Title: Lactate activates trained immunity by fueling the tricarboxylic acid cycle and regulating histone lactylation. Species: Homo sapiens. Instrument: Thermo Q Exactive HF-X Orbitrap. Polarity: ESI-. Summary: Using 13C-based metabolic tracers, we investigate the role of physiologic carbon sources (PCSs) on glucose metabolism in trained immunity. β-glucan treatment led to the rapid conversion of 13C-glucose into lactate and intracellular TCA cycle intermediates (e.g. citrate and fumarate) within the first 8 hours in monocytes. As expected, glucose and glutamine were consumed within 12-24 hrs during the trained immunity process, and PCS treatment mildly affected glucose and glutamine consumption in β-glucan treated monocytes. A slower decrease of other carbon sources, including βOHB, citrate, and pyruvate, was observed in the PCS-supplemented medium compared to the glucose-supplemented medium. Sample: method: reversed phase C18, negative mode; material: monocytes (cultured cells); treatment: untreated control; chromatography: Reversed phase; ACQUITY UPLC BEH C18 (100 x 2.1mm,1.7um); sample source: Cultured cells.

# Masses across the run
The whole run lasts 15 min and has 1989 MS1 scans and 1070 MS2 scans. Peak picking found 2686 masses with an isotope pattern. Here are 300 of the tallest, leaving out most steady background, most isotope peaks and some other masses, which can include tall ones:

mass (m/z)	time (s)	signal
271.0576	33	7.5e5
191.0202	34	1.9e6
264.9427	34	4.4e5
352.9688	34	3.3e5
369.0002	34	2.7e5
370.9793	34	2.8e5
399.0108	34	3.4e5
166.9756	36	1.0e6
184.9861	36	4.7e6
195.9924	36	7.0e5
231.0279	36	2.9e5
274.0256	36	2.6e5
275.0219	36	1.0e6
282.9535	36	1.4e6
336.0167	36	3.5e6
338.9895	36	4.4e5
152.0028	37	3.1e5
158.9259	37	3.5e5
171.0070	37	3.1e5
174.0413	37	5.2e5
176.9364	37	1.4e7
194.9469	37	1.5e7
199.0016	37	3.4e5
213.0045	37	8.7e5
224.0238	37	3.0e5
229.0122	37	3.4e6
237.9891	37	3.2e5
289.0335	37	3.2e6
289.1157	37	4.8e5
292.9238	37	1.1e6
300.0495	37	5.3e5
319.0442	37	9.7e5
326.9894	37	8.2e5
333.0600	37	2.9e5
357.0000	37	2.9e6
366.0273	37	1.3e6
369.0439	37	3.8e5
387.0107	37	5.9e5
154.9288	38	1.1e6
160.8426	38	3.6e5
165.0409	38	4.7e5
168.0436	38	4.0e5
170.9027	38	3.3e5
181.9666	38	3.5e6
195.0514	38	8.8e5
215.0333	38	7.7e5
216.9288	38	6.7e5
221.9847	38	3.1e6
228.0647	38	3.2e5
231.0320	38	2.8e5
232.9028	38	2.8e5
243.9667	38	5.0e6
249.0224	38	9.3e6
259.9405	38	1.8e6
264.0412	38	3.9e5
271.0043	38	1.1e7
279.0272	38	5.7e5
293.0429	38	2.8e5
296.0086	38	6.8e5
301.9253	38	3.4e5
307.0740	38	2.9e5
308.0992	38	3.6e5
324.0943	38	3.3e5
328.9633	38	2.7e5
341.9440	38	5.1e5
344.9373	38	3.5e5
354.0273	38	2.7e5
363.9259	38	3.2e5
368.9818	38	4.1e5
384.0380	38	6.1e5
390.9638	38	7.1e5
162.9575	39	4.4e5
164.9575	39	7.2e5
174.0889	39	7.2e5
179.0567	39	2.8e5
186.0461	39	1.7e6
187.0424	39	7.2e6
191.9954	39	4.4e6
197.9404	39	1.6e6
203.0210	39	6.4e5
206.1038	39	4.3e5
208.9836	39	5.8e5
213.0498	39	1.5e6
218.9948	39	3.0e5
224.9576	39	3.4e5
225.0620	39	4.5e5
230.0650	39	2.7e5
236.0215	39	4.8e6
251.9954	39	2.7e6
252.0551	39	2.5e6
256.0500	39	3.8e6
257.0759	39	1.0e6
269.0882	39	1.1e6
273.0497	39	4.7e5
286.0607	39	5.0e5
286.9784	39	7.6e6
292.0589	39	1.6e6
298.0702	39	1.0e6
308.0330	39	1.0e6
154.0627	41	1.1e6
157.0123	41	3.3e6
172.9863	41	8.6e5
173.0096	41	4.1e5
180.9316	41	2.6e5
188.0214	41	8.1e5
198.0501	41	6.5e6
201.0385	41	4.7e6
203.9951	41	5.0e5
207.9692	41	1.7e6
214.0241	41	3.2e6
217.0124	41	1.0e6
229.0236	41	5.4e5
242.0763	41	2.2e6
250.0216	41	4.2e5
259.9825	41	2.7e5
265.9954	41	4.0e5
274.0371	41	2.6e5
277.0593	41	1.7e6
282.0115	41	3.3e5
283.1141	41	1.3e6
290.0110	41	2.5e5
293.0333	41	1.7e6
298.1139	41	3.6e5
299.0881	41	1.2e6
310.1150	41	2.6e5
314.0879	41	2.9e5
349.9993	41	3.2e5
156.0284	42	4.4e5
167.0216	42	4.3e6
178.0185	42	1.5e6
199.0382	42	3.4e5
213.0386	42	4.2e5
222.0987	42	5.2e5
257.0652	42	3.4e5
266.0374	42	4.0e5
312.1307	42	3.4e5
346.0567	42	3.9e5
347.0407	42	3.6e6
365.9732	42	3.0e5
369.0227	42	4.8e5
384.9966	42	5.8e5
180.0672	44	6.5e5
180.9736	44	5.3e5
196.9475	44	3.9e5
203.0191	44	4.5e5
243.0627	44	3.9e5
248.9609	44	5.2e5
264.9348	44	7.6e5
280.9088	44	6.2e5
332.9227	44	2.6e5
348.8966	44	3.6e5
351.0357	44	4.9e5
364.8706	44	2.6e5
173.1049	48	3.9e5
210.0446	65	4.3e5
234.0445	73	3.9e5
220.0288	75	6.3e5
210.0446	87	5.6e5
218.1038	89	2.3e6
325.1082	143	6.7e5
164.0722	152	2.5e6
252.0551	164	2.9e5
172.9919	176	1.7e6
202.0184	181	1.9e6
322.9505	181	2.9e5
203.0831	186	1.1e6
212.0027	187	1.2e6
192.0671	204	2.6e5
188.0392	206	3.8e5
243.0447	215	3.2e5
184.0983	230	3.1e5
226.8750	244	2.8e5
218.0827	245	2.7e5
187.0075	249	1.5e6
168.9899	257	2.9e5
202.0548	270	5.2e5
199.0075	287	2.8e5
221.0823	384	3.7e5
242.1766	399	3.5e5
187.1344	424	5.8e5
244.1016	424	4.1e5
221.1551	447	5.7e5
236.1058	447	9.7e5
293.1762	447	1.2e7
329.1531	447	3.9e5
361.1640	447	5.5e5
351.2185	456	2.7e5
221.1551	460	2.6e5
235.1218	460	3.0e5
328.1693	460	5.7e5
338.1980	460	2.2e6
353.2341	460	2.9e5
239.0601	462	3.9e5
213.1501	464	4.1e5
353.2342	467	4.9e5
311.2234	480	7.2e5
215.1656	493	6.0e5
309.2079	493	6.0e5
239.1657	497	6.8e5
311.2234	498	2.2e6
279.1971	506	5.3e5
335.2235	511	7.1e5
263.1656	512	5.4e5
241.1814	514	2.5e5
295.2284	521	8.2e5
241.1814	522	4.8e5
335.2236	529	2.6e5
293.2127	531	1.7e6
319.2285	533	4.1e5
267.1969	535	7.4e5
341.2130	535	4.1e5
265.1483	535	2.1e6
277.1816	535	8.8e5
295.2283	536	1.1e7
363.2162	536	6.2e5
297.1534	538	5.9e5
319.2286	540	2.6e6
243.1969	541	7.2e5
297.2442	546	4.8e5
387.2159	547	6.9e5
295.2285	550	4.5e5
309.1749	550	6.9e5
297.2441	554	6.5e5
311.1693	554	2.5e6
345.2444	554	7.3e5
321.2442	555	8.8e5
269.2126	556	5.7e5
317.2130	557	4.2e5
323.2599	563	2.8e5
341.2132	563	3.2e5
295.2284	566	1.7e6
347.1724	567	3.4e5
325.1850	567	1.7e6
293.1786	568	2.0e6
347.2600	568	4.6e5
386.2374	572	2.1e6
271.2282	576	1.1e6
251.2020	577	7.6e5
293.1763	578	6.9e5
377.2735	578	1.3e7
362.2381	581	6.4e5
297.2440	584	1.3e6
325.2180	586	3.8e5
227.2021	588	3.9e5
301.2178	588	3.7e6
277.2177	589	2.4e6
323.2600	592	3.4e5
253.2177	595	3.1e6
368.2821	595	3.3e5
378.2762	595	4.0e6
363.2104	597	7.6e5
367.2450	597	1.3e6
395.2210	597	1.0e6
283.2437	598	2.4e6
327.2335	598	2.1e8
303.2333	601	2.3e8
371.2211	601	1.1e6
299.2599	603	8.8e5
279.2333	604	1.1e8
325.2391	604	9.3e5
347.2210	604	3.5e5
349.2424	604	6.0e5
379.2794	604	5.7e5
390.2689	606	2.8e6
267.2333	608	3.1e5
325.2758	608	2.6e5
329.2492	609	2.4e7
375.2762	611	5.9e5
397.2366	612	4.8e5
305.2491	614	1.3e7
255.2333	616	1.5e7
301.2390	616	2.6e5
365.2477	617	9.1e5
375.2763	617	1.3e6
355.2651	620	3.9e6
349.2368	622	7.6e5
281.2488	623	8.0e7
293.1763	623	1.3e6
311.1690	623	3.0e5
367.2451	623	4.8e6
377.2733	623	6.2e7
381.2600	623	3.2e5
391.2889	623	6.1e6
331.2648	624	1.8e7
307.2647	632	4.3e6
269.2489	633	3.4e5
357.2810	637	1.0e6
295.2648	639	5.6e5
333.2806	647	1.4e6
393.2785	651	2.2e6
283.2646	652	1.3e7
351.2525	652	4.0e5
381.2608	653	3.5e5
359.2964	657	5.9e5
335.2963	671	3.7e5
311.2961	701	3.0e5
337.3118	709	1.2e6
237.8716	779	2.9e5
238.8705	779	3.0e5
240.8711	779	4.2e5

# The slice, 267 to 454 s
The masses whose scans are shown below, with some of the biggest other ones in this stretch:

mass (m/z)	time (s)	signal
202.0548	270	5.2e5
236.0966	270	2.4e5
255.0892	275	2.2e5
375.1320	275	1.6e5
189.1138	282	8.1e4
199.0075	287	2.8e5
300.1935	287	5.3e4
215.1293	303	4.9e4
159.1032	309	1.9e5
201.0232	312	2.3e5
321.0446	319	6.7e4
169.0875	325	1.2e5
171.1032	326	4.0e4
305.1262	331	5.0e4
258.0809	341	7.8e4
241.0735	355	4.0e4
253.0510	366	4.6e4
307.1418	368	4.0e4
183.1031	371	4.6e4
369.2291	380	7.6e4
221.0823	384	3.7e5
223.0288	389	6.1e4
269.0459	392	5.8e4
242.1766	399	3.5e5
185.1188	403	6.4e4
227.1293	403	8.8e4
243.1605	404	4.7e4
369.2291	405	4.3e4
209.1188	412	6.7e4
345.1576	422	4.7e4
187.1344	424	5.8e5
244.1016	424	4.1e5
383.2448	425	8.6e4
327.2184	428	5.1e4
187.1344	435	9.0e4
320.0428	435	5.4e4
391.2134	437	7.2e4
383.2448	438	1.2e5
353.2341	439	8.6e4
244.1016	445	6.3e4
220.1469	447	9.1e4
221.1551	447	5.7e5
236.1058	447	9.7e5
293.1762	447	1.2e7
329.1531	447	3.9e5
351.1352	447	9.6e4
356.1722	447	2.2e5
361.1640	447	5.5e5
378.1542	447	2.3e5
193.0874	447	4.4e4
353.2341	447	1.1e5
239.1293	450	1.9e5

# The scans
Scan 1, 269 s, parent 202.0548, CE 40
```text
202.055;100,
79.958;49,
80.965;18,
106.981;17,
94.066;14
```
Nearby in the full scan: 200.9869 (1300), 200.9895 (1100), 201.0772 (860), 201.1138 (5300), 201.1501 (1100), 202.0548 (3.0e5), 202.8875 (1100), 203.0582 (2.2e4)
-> Fragment formulas: 106.981 C2H3O3S-, 94.066 C6H8N-, 80.965 HO3S-. Ion formula C8H12NO3S-; adduct and structure open. Estimated probability 0.96.

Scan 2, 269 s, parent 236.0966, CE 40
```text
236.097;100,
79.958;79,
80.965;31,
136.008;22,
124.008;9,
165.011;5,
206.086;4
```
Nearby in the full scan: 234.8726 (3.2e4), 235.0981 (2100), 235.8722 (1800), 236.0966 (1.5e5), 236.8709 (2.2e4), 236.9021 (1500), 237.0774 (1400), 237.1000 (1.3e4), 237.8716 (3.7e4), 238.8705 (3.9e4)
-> C9H18NO4S-; most likely C9H19NO4S as [M-H]-. No structure assigned. Estimated probability 0.87. Likely class: Organic sulfonic acids and derivatives.

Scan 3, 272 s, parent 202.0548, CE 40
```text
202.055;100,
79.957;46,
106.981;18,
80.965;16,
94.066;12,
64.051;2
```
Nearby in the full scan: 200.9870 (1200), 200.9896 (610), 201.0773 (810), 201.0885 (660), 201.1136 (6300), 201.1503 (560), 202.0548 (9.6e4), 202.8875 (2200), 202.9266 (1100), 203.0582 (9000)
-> Fragments: 106.981 C2H3O3S-, 94.066 C6H8N-, 80.965 HO3S-. Ion formula C8H12NO3S-; adduct and structure open. Estimated probability 0.96.

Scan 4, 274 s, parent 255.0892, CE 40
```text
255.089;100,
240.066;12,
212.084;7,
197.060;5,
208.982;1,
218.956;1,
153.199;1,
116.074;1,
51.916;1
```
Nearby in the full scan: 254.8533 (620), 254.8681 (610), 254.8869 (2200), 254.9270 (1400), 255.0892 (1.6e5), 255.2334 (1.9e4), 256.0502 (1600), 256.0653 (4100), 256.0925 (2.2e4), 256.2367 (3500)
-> Ion formula C13H11N4O2-; adduct and structure open. Estimated probability 1.00. Likely class: Pteridines and derivatives.

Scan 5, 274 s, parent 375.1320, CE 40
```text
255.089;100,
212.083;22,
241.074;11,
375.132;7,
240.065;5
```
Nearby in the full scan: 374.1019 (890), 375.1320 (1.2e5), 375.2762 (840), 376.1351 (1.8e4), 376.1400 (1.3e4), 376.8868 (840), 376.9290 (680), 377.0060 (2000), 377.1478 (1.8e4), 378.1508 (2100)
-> Fragment formulas: 255.089 C13H11N4O2-, 241.074 C12H9N4O2-, 212.083 C12H10N3O-. Neutral formula C17H20N4O6 ([M-H]-); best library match Riboflavin, SMILES Cc1cc2nc3c(=O)[nH]c(=O)nc-3n(CC(O)C(O)C(O)CO)c2cc1C. Class: Organoheterocyclic compounds > Pteridines and derivatives.

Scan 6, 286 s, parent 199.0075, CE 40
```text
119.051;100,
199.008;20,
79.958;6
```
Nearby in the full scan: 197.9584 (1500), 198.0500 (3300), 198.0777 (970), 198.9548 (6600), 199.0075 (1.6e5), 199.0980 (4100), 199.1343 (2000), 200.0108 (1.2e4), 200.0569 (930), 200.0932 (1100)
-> C8H7O4S-; most likely C8H8O4S as [M-H]-. No structure assigned. Estimated probability 1.00. Likely class: Organic sulfuric acids and derivatives.
Ranked candidates for C8H8O4S [M-H]-:
(3-ethenylphenyl)oxidanesulfonic acid, C=Cc1cccc(OS(=O)(=O)O)c1: 0.19
4-vinylphenol sulfate, C=Cc1ccc(OS(=O)(=O)O)cc1: 0.09
2-phenylethenyl hydrogen sulfate, O=S(=O)(O)OC=Cc1ccccc1: 0.04
none of these: 0.68

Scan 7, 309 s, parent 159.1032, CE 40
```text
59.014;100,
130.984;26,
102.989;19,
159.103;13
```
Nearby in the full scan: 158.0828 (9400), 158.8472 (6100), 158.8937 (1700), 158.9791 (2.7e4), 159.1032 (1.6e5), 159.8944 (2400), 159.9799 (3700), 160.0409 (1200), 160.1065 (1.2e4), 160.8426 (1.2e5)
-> C8H15O3-; most likely C8H16O3 as [M-H]-. No structure assigned. Estimated probability 0.88.
Ranked candidates for C8H16O3 [M-H]-:
3-Hydroxyoctanoic acid, CCCCCC(O)CC(=O)O: 0.29
3-hydroxy-isoheptanoic acid, CC(C)CCC(O)CC(=O)O: 0.12
none of these: 0.59

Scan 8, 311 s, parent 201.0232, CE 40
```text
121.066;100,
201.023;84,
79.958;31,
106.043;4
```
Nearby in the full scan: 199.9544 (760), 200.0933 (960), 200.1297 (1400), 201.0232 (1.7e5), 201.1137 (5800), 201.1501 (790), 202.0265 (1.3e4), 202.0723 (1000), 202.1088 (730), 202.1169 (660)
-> Best formula C8H10O4S as [M-H]-; not identified further.

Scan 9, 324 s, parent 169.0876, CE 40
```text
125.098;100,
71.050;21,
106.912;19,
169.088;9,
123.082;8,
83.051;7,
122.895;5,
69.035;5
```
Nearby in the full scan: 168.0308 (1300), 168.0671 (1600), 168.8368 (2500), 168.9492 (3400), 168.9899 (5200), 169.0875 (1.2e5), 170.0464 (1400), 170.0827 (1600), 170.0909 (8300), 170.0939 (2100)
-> Level 4: C9H13O3-.

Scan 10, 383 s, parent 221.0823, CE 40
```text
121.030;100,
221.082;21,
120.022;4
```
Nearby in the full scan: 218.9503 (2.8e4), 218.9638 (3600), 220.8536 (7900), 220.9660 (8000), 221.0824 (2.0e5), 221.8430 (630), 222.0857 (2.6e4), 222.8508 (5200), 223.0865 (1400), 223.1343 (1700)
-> C12H13O4-; most likely C12H14O4 as [M-H]-. No structure assigned. Estimated probability 1.00. Likely class: Benzene and substituted derivatives.

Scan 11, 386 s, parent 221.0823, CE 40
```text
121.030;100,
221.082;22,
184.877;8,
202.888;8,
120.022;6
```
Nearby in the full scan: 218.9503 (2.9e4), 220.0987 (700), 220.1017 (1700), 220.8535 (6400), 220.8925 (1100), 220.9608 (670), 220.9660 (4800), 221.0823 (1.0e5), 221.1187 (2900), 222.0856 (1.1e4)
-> Formula candidates: C12H13O4- 0.93. Top candidate: [M-H]- of C12H14O4. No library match.

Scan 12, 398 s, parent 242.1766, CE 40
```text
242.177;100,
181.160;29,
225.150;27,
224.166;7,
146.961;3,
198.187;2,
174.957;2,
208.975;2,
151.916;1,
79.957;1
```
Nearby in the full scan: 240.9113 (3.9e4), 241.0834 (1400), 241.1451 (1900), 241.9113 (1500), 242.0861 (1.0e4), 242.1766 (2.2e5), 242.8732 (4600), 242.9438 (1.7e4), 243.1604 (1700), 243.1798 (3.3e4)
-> Fragment formulas: 225.150 C13H21O3-, 224.166 C13H22NO2-, 181.160 C12H21O-. C13H24NO3-; most likely C13H25NO3 as [M-H]-. No structure assigned. Estimated probability 0.98. Likely class: Fatty Acyls.
Ranked candidates for C13H25NO3 [M-H]-:
13-amino-13-oxotridecanoic acid, NC(=O)CCCCCCCCCCCC(=O)O (in silico): 0.17
none of these: 0.83

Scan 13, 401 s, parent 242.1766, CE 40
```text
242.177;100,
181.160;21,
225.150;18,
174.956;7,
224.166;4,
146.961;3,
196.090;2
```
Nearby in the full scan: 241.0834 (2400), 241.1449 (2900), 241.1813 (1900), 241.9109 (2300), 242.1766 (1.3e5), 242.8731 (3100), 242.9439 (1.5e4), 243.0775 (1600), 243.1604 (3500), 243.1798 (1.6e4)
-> Fragments: 225.150 C13H21O3-, 224.166 C13H22NO2-, 181.160 C12H21O-. C13H24NO3-; most likely C13H25NO3 as [M-H]-. No structure assigned. Estimated probability 0.92. Likely class: Fatty Acyls.
Ranked candidates for C13H25NO3 [M-H]-:
13-amino-13-oxotridecanoic acid, NC(=O)CCCCCCCCCCCC(=O)O (in silico): 0.19
none of these: 0.81

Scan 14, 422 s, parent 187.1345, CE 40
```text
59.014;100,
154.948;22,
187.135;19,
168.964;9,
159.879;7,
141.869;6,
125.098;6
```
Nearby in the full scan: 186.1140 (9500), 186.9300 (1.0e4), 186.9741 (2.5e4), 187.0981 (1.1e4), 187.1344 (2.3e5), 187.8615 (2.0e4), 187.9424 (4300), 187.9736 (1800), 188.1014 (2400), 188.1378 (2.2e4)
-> Ion formula C10H19O3-; adduct and structure open. Estimated probability 0.97.

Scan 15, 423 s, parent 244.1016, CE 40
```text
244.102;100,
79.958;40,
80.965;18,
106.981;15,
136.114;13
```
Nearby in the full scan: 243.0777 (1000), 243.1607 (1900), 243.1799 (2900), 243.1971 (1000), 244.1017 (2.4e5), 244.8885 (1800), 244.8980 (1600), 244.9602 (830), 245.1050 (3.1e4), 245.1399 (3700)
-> Ion formula probably C11H18NO3S-. Estimated probability 0.64.

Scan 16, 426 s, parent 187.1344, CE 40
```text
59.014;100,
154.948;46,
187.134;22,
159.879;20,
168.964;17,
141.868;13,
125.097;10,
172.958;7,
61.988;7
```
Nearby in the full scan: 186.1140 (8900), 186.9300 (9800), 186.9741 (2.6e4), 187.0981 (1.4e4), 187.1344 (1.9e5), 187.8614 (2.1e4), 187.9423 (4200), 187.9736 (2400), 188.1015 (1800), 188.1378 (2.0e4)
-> Ion formula C10H19O3-; adduct and structure open. Estimated probability 0.97.

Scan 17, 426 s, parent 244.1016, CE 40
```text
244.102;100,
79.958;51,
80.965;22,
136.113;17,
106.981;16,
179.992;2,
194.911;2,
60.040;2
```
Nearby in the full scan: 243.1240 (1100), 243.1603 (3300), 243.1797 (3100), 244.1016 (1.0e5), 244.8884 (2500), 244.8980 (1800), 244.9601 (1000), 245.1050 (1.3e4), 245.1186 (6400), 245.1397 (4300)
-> Ion formula probably C11H18NO3S-. Estimated probability 0.64.

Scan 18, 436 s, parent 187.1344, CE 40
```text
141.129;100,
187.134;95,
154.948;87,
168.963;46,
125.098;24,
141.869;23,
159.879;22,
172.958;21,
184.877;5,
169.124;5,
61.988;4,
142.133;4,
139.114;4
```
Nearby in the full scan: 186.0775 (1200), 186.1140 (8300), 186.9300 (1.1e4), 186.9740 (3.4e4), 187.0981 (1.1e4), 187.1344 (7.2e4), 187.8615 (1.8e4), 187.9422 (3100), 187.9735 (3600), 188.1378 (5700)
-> Precursor loses CH2O2 to 141.129. Ion formula C10H19O3-; adduct and structure open. The spectrum may be mixed.

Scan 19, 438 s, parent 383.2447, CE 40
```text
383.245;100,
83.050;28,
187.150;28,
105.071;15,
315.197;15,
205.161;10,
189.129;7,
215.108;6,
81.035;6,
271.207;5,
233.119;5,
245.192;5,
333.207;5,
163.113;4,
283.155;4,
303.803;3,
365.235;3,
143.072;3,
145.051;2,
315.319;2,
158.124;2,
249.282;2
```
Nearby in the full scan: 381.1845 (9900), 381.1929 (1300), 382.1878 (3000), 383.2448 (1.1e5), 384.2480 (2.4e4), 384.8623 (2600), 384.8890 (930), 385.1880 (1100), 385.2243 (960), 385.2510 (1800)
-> C21H35O6-; most likely C21H36O6 as [M-H]-. No structure assigned. Estimated probability 0.98. Likely class: Fatty Acyls.

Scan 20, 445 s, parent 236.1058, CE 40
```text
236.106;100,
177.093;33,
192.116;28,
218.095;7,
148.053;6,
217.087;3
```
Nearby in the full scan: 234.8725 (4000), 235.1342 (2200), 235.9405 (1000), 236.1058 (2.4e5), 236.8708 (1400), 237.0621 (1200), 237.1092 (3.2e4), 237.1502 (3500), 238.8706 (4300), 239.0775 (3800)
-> Precursor loses H2O to 218.095, CO2 to 192.116. No confident formula. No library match.

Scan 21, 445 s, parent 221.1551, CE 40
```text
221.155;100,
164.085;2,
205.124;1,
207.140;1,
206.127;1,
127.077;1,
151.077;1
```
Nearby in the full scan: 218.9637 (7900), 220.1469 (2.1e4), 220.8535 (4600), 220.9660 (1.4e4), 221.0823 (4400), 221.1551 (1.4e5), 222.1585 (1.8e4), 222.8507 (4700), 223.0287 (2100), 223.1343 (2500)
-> Ion formula C14H21O2-; adduct and structure open. Estimated probability 0.90. Likely class: Benzene and substituted derivatives.

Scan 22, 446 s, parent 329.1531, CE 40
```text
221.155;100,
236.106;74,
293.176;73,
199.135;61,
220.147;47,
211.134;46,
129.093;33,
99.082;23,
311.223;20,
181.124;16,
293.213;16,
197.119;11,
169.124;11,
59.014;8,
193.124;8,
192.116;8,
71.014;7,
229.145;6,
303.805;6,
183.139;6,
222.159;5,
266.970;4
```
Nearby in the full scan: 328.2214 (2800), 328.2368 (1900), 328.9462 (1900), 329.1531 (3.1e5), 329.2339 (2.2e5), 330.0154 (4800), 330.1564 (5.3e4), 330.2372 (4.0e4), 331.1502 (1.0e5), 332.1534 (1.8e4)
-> Precursor loses HCl to 293.176. C17H26ClO4-; most likely C17H26O4 as [M+Cl]-. No structure assigned. Estimated probability 0.85.

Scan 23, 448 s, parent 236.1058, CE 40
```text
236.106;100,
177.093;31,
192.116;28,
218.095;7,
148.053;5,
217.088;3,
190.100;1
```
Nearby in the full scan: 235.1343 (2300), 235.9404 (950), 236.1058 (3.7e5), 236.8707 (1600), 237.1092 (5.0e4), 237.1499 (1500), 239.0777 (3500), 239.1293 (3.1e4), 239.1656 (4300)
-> Precursor loses H2O to 218.095, CO2 to 192.116. No confident formula. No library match.

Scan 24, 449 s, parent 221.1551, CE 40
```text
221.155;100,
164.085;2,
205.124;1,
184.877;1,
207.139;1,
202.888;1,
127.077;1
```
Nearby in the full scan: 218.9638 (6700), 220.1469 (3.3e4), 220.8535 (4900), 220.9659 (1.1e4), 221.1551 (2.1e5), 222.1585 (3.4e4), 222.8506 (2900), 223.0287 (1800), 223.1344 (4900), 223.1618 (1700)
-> [M-H]- of C14H22O2; best candidate, uncertain: 2,5-Di-tert-butylhydroquinone, CC(C)(C)c1cc(O)c(C(C)(C)C)cc1O. Estimated probability 0.65. Likely class: Benzene and substituted derivatives.
Ranked candidates for C14H22O2 [M-H]-:
2,5-Di-tert-butylhydroquinone, CC(C)(C)c1cc(O)c(C(C)(C)C)cc1O: 0.65
2,6-Di-tert-butylhydroquinone, CC(C)(C)c1cc(O)cc(C(C)(C)C)c1O: 0.06
none of these: 0.29

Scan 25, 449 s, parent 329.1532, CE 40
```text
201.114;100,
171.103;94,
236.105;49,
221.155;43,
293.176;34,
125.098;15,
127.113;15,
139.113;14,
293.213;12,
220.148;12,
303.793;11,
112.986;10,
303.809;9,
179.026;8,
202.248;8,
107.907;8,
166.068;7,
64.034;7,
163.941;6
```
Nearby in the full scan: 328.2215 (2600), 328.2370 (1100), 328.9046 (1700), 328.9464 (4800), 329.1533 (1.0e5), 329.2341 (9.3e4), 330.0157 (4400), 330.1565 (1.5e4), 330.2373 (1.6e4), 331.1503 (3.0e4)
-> Precursor loses HCl to 293.176. C17H26ClO4-; most likely C17H26O4 as [M+Cl]-. No structure assigned. This scan alone may not settle the call. Estimated probability 0.80.

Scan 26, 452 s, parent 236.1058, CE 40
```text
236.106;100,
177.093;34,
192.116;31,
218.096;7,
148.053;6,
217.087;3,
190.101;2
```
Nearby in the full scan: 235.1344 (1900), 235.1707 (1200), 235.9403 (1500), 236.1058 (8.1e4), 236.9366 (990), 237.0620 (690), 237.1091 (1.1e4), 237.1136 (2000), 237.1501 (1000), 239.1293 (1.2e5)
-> Precursor loses H2O to 218.096, CO2 to 192.116. No confident formula. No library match.

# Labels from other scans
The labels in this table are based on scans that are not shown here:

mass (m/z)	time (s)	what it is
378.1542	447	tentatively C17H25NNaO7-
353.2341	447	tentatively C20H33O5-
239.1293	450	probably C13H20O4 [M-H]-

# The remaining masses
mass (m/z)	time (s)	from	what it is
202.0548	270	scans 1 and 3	C8H12NO3S-
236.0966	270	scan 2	probably C9H19NO4S [M-H]-
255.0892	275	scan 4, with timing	C13H11N4O2-, probably an in-source fragment of the molecule that gives 375.1320 (putatively Riboflavin)
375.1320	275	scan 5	putatively Riboflavin, C17H20N4O6 [M-H]-
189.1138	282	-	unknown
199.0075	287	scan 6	probably C8H8O4S [M-H]-
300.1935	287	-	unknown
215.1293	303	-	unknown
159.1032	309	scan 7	probably C8H16O3 [M-H]-
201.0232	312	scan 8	probably C8H10O4S [M-H]-
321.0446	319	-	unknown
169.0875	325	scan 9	C9H13O3-
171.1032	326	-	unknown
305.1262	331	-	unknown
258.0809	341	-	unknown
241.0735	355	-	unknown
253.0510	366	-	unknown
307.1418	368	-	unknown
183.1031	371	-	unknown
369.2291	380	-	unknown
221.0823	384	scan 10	probably C12H14O4 [M-H]-
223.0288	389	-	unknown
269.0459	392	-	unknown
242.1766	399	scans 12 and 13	probably C13H25NO3 [M-H]-
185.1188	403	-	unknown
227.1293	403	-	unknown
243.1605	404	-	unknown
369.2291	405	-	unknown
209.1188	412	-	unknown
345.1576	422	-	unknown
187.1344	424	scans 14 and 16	C10H19O3-
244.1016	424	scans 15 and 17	tentatively C11H18NO3S-
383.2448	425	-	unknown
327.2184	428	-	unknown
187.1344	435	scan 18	probably C10H19O3- (the spectrum may be mixed)
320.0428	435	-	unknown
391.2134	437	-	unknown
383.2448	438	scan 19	probably C21H36O6 [M-H]-
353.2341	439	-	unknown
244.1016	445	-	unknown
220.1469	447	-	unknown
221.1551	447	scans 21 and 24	tentatively 2,5-Di-tert-butylhydroquinone, C14H22O2 [M-H]-, usually a lab contaminant
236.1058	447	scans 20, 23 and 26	unknown
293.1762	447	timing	probably [M-H]- of the molecule that gives 329.1531 (C17H26O4)
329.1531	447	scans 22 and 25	probably C17H26O4 [M+Cl]-
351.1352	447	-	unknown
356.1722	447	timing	probably [M+NO3]- of the molecule that gives 329.1531 (C17H26O4)
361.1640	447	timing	probably [M-H+HCOONa]- of the molecule that gives 329.1531 (C17H26O4)
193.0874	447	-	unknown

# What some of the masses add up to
- At 275 s, 2 masses probably come from one molecule, putatively Riboflavin (C17H20N4O6): 375.1320 [M-H]- and 255.0892 fragment.
- At 447 s, 4 masses probably come from one molecule, C17H26O4: 329.1531 [M+Cl]-, 293.1762 [M-H]-, 356.1722 [M+NO3]- and 361.1640 [M-H+HCOONa]-.